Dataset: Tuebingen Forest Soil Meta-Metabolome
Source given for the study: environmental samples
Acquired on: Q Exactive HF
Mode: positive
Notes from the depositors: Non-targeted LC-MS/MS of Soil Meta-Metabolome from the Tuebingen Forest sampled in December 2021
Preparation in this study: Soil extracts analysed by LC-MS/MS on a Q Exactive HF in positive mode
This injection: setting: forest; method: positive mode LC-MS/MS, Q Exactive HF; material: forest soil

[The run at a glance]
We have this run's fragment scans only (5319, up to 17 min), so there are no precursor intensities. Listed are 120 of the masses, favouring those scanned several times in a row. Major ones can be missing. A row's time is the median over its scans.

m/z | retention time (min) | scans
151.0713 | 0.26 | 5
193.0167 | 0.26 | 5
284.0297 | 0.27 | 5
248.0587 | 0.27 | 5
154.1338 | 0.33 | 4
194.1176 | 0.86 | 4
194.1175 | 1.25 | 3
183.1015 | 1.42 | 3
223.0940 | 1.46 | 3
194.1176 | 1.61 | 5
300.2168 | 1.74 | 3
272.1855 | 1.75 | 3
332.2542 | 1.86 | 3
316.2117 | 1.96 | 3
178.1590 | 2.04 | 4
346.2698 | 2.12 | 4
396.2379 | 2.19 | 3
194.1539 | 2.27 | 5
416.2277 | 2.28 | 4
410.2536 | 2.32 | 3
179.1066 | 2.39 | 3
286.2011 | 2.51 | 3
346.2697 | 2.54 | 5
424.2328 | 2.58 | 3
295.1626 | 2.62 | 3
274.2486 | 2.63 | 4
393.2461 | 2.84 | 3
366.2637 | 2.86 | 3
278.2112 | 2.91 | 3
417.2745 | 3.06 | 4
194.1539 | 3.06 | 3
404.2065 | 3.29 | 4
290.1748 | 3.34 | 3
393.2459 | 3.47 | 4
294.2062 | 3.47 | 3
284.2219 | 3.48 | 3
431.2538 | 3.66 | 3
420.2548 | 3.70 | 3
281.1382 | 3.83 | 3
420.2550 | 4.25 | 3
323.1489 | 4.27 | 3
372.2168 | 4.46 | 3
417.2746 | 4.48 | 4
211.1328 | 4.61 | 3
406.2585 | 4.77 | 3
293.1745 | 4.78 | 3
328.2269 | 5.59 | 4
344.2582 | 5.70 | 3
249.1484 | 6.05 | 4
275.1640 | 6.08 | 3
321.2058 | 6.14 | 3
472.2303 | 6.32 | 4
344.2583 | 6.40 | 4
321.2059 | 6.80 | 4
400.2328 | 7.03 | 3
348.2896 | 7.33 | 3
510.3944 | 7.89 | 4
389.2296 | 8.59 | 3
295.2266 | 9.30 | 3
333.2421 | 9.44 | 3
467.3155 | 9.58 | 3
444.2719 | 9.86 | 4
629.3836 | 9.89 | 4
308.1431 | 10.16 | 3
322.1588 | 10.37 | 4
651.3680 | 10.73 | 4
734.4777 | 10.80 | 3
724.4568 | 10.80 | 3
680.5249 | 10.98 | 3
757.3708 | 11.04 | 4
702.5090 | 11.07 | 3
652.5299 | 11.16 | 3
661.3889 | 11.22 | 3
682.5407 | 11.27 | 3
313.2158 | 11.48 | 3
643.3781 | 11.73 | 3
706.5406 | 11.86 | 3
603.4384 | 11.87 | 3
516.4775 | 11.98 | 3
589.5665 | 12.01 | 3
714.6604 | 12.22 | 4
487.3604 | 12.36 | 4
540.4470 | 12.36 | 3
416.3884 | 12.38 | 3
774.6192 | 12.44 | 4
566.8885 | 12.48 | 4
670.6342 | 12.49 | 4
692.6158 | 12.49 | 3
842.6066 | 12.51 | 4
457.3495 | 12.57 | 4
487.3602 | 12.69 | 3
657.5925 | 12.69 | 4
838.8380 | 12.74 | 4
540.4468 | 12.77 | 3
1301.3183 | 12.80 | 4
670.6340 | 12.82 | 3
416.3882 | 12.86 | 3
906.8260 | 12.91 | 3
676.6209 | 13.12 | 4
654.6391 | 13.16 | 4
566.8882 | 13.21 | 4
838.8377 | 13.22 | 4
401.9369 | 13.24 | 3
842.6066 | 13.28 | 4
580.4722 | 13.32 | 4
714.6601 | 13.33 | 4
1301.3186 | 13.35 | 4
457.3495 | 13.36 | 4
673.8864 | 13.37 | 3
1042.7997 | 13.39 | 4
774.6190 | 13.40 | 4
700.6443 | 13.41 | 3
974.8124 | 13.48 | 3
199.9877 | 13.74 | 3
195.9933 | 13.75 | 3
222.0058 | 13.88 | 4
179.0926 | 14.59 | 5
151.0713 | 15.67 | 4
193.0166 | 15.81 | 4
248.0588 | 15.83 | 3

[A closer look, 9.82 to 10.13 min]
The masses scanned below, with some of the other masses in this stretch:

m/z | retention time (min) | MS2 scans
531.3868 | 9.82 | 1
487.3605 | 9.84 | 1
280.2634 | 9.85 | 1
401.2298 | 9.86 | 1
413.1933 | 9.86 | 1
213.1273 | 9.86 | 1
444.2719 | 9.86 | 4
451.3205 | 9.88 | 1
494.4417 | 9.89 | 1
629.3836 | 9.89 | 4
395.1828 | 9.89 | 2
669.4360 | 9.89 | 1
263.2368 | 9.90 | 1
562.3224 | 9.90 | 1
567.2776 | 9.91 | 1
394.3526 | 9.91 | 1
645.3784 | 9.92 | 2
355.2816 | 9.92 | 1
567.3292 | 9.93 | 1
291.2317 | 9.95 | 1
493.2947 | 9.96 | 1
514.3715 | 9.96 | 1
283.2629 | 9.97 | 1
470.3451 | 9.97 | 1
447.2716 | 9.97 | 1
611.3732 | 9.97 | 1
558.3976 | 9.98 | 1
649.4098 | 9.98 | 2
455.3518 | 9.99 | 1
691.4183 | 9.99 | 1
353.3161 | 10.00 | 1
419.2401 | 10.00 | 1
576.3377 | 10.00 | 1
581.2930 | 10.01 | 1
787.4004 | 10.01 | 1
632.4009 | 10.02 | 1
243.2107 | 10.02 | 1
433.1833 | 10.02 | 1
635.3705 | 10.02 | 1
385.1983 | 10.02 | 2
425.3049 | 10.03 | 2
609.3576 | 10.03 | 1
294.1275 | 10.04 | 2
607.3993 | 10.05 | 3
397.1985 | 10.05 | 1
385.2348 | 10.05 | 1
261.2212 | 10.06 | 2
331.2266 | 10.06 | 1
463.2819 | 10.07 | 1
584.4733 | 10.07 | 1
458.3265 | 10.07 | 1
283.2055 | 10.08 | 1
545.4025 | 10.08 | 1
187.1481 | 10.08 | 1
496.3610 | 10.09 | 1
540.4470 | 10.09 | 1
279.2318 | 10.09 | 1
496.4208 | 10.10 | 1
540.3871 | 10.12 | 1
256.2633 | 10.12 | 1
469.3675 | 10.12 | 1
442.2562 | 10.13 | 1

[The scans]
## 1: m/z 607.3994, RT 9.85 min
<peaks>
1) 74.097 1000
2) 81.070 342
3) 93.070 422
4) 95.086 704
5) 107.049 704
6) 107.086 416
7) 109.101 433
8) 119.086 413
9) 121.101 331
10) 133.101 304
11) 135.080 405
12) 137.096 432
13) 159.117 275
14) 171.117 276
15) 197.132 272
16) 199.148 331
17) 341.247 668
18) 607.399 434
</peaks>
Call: Low-mass fragments fit 171.117 C13H15+, 137.096 C9H13O+, 135.080 C9H11O+, 119.086 C9H11+, 109.101 C8H13+, 107.086 C8H11+, 107.049 C7H7O+, 95.086 C7H11+, 93.070 C7H9+, 81.070 C6H9+, 74.097 C4H12N+.

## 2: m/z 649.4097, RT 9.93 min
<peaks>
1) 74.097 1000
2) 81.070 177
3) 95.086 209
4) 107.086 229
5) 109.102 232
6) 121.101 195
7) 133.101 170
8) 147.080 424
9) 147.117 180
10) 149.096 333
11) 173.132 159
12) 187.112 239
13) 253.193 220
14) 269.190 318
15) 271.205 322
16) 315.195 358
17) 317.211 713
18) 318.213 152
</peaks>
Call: Low-mass fragments fit 147.080 C10H11O+, 109.102 C8H13+, 107.086 C8H11+, 95.086 C7H11+, 81.070 C6H9+, 74.097 C4H12N+.

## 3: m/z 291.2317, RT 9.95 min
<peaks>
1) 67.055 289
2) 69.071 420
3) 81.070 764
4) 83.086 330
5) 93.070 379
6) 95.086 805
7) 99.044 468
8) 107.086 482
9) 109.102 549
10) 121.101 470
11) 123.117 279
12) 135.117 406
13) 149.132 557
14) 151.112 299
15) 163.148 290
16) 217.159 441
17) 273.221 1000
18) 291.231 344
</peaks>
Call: Composition C19H31O2+; not identified further.
Peak assignments: m/z 291.231 precursor; m/z 273.221 C19H29O+ (H2O lost); m/z 217.159 C15H21O+ (C4H10O lost); m/z 163.148 C12H19+; m/z 151.112 C10H15O+; m/z 149.132 C11H17+; m/z 109.102 C8H13+; m/z 107.086 C8H11+; m/z 99.044 C5H7O2+; m/z 95.086 C7H11+; m/z 93.070 C7H9+; m/z 83.086 C6H11+; m/z 81.070 C6H9+; m/z 69.071 C5H9+; m/z 67.055 C5H7+

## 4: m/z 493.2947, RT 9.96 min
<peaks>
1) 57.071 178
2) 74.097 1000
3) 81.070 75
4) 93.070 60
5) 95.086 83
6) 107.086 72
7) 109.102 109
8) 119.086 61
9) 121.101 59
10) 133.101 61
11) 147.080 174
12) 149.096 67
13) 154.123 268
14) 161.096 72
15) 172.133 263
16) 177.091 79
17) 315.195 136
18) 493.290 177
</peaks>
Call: Low-mass fragments fit 172.133 C9H18NO2+, 161.096 C11H13O+, 154.123 C9H16NO+, 147.080 C10H11O+, 119.086 C9H11+, 109.102 C8H13+, 107.086 C8H11+, 95.086 C7H11+, 93.070 C7H9+, 81.070 C6H9+, 74.097 C4H12N+.

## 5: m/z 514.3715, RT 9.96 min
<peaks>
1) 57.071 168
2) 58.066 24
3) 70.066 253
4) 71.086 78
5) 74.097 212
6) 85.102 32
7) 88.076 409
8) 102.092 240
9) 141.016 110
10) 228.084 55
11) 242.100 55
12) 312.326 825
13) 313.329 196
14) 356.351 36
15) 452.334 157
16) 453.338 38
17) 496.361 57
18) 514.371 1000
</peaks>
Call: Low-mass fragments fit 102.092 C5H12NO+, 88.076 C4H10NO+, 74.097 C4H12N+, 71.086 C5H11+, 70.066 C4H8N+. Possible markers: 70.066 (proline immonium).

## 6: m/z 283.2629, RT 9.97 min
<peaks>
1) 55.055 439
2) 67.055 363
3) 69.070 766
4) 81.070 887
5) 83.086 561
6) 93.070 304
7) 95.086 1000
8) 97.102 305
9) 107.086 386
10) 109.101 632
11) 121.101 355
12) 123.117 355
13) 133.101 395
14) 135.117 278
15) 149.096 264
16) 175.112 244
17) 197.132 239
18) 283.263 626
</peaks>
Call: Composition C18H35O2+; not identified further.
Peak assignments: m/z 283.263 precursor; m/z 109.101 C8H13+; m/z 107.086 C8H11+; m/z 97.102 C7H13+; m/z 95.086 C7H11+; m/z 93.070 C7H9+; m/z 83.086 C6H11+; m/z 81.070 C6H9+; m/z 69.070 C5H9+; m/z 67.055 C5H7+; m/z 55.055 C4H7+

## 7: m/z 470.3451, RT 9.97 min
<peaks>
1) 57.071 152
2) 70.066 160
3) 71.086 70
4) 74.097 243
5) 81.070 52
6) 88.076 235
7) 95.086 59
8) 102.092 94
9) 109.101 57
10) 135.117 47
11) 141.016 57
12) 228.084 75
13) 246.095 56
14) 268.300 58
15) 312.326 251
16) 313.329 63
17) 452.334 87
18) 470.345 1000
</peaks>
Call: Low-mass fragments fit 109.101 C8H13+, 102.092 C5H12NO+, 95.086 C7H11+, 88.076 C4H10NO+, 81.070 C6H9+, 74.097 C4H12N+.

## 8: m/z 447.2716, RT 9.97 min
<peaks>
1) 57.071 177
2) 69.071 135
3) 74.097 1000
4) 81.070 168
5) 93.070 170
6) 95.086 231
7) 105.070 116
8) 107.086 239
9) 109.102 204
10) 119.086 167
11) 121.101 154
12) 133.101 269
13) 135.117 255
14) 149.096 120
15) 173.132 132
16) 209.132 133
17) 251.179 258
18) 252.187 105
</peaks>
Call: Low-mass fragments fit 119.086 C9H11+, 109.102 C8H13+, 107.086 C8H11+, 105.070 C8H9+, 95.086 C7H11+, 93.070 C7H9+, 81.070 C6H9+.

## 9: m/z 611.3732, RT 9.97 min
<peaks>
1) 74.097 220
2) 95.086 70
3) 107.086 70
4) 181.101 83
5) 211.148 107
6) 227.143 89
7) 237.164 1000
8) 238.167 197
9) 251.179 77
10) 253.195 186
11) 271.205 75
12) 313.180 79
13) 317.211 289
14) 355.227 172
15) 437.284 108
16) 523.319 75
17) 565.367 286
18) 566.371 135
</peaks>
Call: Low-mass fragments fit 107.086 C8H11+, 95.086 C7H11+.

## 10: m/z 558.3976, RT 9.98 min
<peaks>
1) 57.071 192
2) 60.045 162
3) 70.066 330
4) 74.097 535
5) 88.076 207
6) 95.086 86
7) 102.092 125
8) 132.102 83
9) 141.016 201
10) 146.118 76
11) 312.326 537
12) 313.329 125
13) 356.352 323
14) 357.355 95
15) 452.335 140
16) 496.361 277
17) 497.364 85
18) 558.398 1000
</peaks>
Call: Best ion formula, uncertain: C30H56NO8+. This spectrum alone may not be enough to confirm it.
Peak assignments: m/z 558.398 precursor; m/z 356.352 C22H46NO2+; m/z 312.326 C20H42NO+; m/z 95.086 C7H11+; m/z 57.071 C4H9+

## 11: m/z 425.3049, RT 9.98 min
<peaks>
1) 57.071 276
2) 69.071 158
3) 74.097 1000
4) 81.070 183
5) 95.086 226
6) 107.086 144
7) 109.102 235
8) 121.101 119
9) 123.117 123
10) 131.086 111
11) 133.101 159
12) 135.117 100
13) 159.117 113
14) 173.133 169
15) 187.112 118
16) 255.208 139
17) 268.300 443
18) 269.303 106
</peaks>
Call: Best ion formula, uncertain: C28H41O3+. This scan alone may not settle the call.
Peak assignments: m/z 187.112 C13H15O+; m/z 109.102 C8H13+; m/z 107.086 C8H11+; m/z 95.086 C7H11+; m/z 81.070 C6H9+; m/z 69.071 C5H9+; m/z 57.071 C4H9+

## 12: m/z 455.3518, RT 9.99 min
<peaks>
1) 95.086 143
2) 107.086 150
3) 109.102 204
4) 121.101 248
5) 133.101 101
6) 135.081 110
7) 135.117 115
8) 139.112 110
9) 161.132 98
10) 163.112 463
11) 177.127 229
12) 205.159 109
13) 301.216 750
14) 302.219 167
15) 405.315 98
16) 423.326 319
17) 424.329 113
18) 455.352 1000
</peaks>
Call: C30H47O3+; most likely C30H46O3 as [M+H]+. No structure assigned.
Peak assignments: m/z 455.352 precursor; m/z 423.326 C29H43O2+ (CH4O lost); m/z 405.315 C29H41O+; m/z 301.216 C20H29O2+; m/z 205.159 C14H21O+; m/z 177.127 C12H17O+; m/z 163.112 C11H15O+; m/z 161.132 C12H17+; m/z 139.112 C9H15O+; m/z 135.081 C9H11O+; m/z 109.102 C8H13+; m/z 107.086 C8H11+; m/z 95.086 C7H11+

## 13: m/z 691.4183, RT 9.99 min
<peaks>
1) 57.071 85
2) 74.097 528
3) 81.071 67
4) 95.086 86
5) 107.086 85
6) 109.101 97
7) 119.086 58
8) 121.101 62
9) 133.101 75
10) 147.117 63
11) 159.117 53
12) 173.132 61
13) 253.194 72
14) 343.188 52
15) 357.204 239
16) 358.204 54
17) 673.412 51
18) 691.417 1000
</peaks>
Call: Low-mass fragments fit 119.086 C9H11+, 109.101 C8H13+, 107.086 C8H11+, 95.086 C7H11+.

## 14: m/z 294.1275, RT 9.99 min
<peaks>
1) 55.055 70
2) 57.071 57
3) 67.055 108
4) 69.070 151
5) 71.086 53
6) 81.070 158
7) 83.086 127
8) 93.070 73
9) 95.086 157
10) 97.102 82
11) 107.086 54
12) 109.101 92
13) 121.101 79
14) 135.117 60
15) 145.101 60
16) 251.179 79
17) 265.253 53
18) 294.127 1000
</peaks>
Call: Low-mass fragments fit 109.101 C8H13+, 107.086 C8H11+, 97.102 C7H13+, 95.086 C7H11+, 93.070 C7H9+, 83.086 C6H11+, 81.070 C6H9+.

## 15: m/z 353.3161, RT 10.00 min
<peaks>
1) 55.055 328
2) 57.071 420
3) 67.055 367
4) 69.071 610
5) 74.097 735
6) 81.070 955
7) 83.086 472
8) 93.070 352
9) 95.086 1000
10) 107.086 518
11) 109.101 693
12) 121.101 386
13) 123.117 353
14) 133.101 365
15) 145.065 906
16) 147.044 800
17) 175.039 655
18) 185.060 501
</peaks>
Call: Candidate ion formulas, none certain: C21H41N2O2+ 0.56. If C21H41N2O2+: assigned product ions: 145.065 C10H9O+, 109.101 C8H13+, 107.086 C8H11+, 95.086 C7H11+, 93.070 C7H9+, 83.086 C6H11+, 81.070 C6H9+, 74.097 C4H12N+, 69.071 C5H9+, 67.055 C5H7+, 57.071 C4H9+, 55.055 C4H7+.

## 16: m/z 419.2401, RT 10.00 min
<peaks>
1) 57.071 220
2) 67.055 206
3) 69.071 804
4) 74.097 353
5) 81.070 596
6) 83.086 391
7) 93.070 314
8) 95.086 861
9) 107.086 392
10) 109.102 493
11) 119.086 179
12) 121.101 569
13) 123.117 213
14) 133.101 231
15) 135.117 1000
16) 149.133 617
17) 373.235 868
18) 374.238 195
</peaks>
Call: Best ion formula, uncertain: C22H36NaO6+. This ion alone may not settle the call.
Peak assignments: m/z 373.235 C21H34NaO4+ (CH2O2 lost); m/z 149.133 C11H17+; m/z 119.086 C9H11+; m/z 109.102 C8H13+; m/z 107.086 C8H11+; m/z 95.086 C7H11+; m/z 93.070 C7H9+; m/z 83.086 C6H11+; m/z 81.070 C6H9+; m/z 69.071 C5H9+; m/z 67.055 C5H7+; m/z 57.071 C4H9+

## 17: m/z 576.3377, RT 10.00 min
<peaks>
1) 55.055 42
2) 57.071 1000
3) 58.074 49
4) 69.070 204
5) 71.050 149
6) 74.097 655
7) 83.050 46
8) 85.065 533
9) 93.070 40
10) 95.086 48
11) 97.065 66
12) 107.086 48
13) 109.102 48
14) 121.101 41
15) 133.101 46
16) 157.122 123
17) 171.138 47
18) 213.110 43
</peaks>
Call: Low-mass fragments fit 157.122 C9H17O2+, 97.065 C6H9O+, 85.065 C5H9O+, 74.097 C4H12N+.

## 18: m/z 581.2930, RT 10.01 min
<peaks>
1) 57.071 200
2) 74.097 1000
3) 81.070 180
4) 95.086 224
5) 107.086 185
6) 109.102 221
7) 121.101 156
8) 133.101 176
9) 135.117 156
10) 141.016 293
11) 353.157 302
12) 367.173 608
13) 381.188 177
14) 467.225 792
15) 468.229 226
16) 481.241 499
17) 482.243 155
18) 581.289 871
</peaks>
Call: Low-mass fragments fit 109.102 C8H13+, 107.086 C8H11+, 95.086 C7H11+, 81.070 C6H9+.

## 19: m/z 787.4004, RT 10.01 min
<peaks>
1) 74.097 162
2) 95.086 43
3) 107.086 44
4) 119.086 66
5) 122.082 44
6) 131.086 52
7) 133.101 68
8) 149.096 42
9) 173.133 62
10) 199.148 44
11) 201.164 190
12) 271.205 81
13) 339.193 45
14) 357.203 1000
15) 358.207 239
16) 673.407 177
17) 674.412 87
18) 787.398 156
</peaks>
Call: Low-mass fragments fit 119.086 C9H11+.

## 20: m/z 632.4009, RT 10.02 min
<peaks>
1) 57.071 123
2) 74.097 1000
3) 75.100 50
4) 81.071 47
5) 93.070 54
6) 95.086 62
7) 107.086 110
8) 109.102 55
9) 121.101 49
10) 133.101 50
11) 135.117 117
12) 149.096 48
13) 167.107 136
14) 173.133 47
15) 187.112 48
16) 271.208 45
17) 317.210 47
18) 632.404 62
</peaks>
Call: Low-mass fragments fit 109.102 C8H13+, 107.086 C8H11+, 95.086 C7H11+, 93.070 C7H9+.

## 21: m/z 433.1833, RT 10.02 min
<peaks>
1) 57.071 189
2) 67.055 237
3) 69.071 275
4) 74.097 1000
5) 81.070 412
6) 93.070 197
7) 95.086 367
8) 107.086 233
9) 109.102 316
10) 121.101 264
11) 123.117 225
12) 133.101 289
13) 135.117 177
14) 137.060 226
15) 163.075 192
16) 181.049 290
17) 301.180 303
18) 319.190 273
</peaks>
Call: Low-mass fragments fit 137.060 C8H9O2+, 109.102 C8H13+, 107.086 C8H11+, 95.086 C7H11+, 93.070 C7H9+, 81.070 C6H9+, 74.097 C4H12N+.

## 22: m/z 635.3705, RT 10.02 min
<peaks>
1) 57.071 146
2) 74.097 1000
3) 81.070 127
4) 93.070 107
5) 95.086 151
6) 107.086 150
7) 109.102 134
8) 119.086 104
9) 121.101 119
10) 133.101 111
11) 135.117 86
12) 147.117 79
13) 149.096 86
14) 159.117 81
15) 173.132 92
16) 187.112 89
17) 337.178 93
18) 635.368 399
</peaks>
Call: Low-mass fragments fit 119.086 C9H11+, 109.102 C8H13+, 107.086 C8H11+, 95.086 C7H11+, 93.070 C7H9+, 81.070 C6H9+.

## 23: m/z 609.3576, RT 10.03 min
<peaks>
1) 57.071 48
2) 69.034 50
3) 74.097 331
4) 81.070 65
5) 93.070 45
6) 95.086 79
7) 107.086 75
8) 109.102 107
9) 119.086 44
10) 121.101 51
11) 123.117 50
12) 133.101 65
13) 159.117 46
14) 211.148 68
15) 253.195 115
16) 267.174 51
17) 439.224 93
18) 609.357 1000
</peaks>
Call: Low-mass fragments fit 119.086 C9H11+, 109.102 C8H13+, 107.086 C8H11+, 95.086 C7H11+, 93.070 C7H9+, 81.070 C6H9+.

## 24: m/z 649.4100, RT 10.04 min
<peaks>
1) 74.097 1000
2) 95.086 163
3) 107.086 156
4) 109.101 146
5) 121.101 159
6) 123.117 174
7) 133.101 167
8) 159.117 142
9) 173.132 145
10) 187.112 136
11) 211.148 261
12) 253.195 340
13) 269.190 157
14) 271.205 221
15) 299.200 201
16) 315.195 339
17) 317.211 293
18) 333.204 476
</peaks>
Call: Low-mass fragments fit 109.101 C8H13+, 107.086 C8H11+, 95.086 C7H11+, 74.097 C4H12N+.

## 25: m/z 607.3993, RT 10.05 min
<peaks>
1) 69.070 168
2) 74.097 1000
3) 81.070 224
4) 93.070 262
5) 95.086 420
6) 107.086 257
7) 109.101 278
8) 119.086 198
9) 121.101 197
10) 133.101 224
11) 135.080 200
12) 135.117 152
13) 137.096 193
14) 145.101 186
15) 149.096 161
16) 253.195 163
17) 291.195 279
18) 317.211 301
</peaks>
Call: Low-mass fragments fit 137.096 C9H13O+, 135.080 C9H11O+, 119.086 C9H11+, 109.101 C8H13+, 107.086 C8H11+, 95.086 C7H11+, 93.070 C7H9+, 81.070 C6H9+, 74.097 C4H12N+.

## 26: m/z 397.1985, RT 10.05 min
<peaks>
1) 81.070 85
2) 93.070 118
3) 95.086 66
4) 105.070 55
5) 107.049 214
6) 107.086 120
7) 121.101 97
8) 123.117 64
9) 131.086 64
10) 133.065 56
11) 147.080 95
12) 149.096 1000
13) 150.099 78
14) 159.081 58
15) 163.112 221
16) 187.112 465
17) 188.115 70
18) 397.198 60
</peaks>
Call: C22H30NaO5+; most likely C22H30O5 as [M+Na]+. No structure assigned. This scan alone may not settle the call.
Peak assignments: m/z 397.198 precursor; m/z 187.112 C13H15O+; m/z 163.112 C11H15O+; m/z 159.081 C11H11O+; m/z 147.080 C10H11O+; m/z 133.065 C9H9O+; m/z 107.086 C8H11+; m/z 107.049 C7H7O+; m/z 105.070 C8H9+; m/z 95.086 C7H11+; m/z 93.070 C7H9+; m/z 81.070 C6H9+

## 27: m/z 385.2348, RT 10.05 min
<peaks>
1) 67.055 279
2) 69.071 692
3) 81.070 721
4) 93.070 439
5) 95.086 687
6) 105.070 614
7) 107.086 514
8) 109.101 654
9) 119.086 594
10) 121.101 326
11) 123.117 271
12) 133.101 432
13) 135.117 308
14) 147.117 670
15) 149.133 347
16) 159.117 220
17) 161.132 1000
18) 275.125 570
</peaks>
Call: Best ion formula, uncertain: C22H34NaO4+.
Peak assignments: m/z 275.125 C14H20NaO4+; m/z 161.132 C12H17+; m/z 149.133 C11H17+; m/z 119.086 C9H11+; m/z 109.101 C8H13+; m/z 107.086 C8H11+; m/z 105.070 C8H9+; m/z 95.086 C7H11+; m/z 93.070 C7H9+; m/z 81.070 C6H9+; m/z 69.071 C5H9+; m/z 67.055 C5H7+

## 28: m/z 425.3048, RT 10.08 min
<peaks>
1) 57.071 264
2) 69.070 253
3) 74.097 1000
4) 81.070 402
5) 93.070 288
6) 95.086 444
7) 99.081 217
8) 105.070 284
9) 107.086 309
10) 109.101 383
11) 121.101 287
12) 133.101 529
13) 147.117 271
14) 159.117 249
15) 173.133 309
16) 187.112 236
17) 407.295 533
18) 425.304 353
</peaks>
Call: Composition C28H41O3+; not identified further.
Peak assignments: m/z 425.304 precursor; m/z 407.295 C28H39O2+ (H2O lost); m/z 187.112 C13H15O+; m/z 109.101 C8H13+; m/z 107.086 C8H11+; m/z 105.070 C8H9+; m/z 99.081 C6H11O+; m/z 95.086 C7H11+; m/z 93.070 C7H9+; m/z 81.070 C6H9+; m/z 69.070 C5H9+; m/z 57.071 C4H9+

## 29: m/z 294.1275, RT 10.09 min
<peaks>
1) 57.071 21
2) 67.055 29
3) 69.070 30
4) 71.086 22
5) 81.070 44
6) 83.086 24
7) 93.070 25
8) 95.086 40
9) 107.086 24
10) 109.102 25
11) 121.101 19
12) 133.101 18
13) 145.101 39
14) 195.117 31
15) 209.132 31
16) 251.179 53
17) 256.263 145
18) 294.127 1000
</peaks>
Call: Low-mass fragments fit 109.102 C8H13+, 107.086 C8H11+, 95.086 C7H11+, 93.070 C7H9+, 83.086 C6H11+, 81.070 C6H9+, 71.086 C5H11+, 67.055 C5H7+.

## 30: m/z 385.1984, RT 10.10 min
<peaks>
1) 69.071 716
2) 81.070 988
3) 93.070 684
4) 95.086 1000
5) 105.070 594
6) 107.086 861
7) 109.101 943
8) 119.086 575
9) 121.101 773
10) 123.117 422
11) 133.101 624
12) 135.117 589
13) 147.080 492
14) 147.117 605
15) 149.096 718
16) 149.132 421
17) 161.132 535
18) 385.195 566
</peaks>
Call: Low-mass fragments fit 161.132 C12H17+, 149.132 C11H17+, 147.080 C10H11O+, 119.086 C9H11+, 109.101 C8H13+, 107.086 C8H11+, 105.070 C8H9+, 95.086 C7H11+, 93.070 C7H9+, 81.070 C6H9+.

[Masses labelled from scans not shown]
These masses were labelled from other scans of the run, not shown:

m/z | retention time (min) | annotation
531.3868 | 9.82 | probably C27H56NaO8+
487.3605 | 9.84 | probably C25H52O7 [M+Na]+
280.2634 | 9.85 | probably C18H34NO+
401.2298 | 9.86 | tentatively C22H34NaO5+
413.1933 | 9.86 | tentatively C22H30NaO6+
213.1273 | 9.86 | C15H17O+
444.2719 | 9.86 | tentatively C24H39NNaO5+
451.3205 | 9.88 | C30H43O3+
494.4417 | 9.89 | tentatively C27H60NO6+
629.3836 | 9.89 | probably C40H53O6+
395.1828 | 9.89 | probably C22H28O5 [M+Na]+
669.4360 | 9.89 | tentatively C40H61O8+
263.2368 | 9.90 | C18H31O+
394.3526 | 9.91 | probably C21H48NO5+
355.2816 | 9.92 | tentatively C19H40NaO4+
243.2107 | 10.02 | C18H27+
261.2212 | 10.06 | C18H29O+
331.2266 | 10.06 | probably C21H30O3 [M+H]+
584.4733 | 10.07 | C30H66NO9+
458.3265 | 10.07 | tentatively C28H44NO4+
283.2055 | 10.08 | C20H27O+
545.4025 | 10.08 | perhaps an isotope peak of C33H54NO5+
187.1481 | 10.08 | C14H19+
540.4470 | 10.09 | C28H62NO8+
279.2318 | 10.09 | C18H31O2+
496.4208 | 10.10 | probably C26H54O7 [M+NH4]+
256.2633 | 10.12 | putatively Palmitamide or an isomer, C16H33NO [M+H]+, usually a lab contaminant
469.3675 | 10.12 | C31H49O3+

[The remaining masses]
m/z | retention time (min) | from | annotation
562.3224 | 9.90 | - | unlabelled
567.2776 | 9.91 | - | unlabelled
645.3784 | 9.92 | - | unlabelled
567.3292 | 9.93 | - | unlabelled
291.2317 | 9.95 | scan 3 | C19H31O2+
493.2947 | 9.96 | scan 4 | unlabelled
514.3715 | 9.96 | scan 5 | unlabelled
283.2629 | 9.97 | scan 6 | C18H35O2+
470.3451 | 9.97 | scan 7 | unlabelled
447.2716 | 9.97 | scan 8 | unlabelled
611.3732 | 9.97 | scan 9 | unlabelled
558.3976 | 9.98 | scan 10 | tentatively C30H56NO8+
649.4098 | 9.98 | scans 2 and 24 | unlabelled
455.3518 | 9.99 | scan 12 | probably C30H46O3 [M+H]+
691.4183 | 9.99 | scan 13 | unlabelled
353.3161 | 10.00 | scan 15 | unlabelled
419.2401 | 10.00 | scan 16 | tentatively C22H36NaO6+
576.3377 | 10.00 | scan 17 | unlabelled
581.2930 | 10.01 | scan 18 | unlabelled
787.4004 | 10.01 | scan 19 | unlabelled
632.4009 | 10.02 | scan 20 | unlabelled
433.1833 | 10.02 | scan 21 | unlabelled
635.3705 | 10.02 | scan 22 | unlabelled
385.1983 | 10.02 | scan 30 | unlabelled
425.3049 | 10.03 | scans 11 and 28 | tentatively C28H41O3+
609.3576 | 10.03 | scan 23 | unlabelled
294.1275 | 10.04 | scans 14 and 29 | unlabelled
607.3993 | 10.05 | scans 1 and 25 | unlabelled
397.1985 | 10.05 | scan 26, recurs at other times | probably C22H30O5 [M+Na]+ (perhaps background, or a peak's tail)
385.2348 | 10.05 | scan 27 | tentatively C22H34NaO4+
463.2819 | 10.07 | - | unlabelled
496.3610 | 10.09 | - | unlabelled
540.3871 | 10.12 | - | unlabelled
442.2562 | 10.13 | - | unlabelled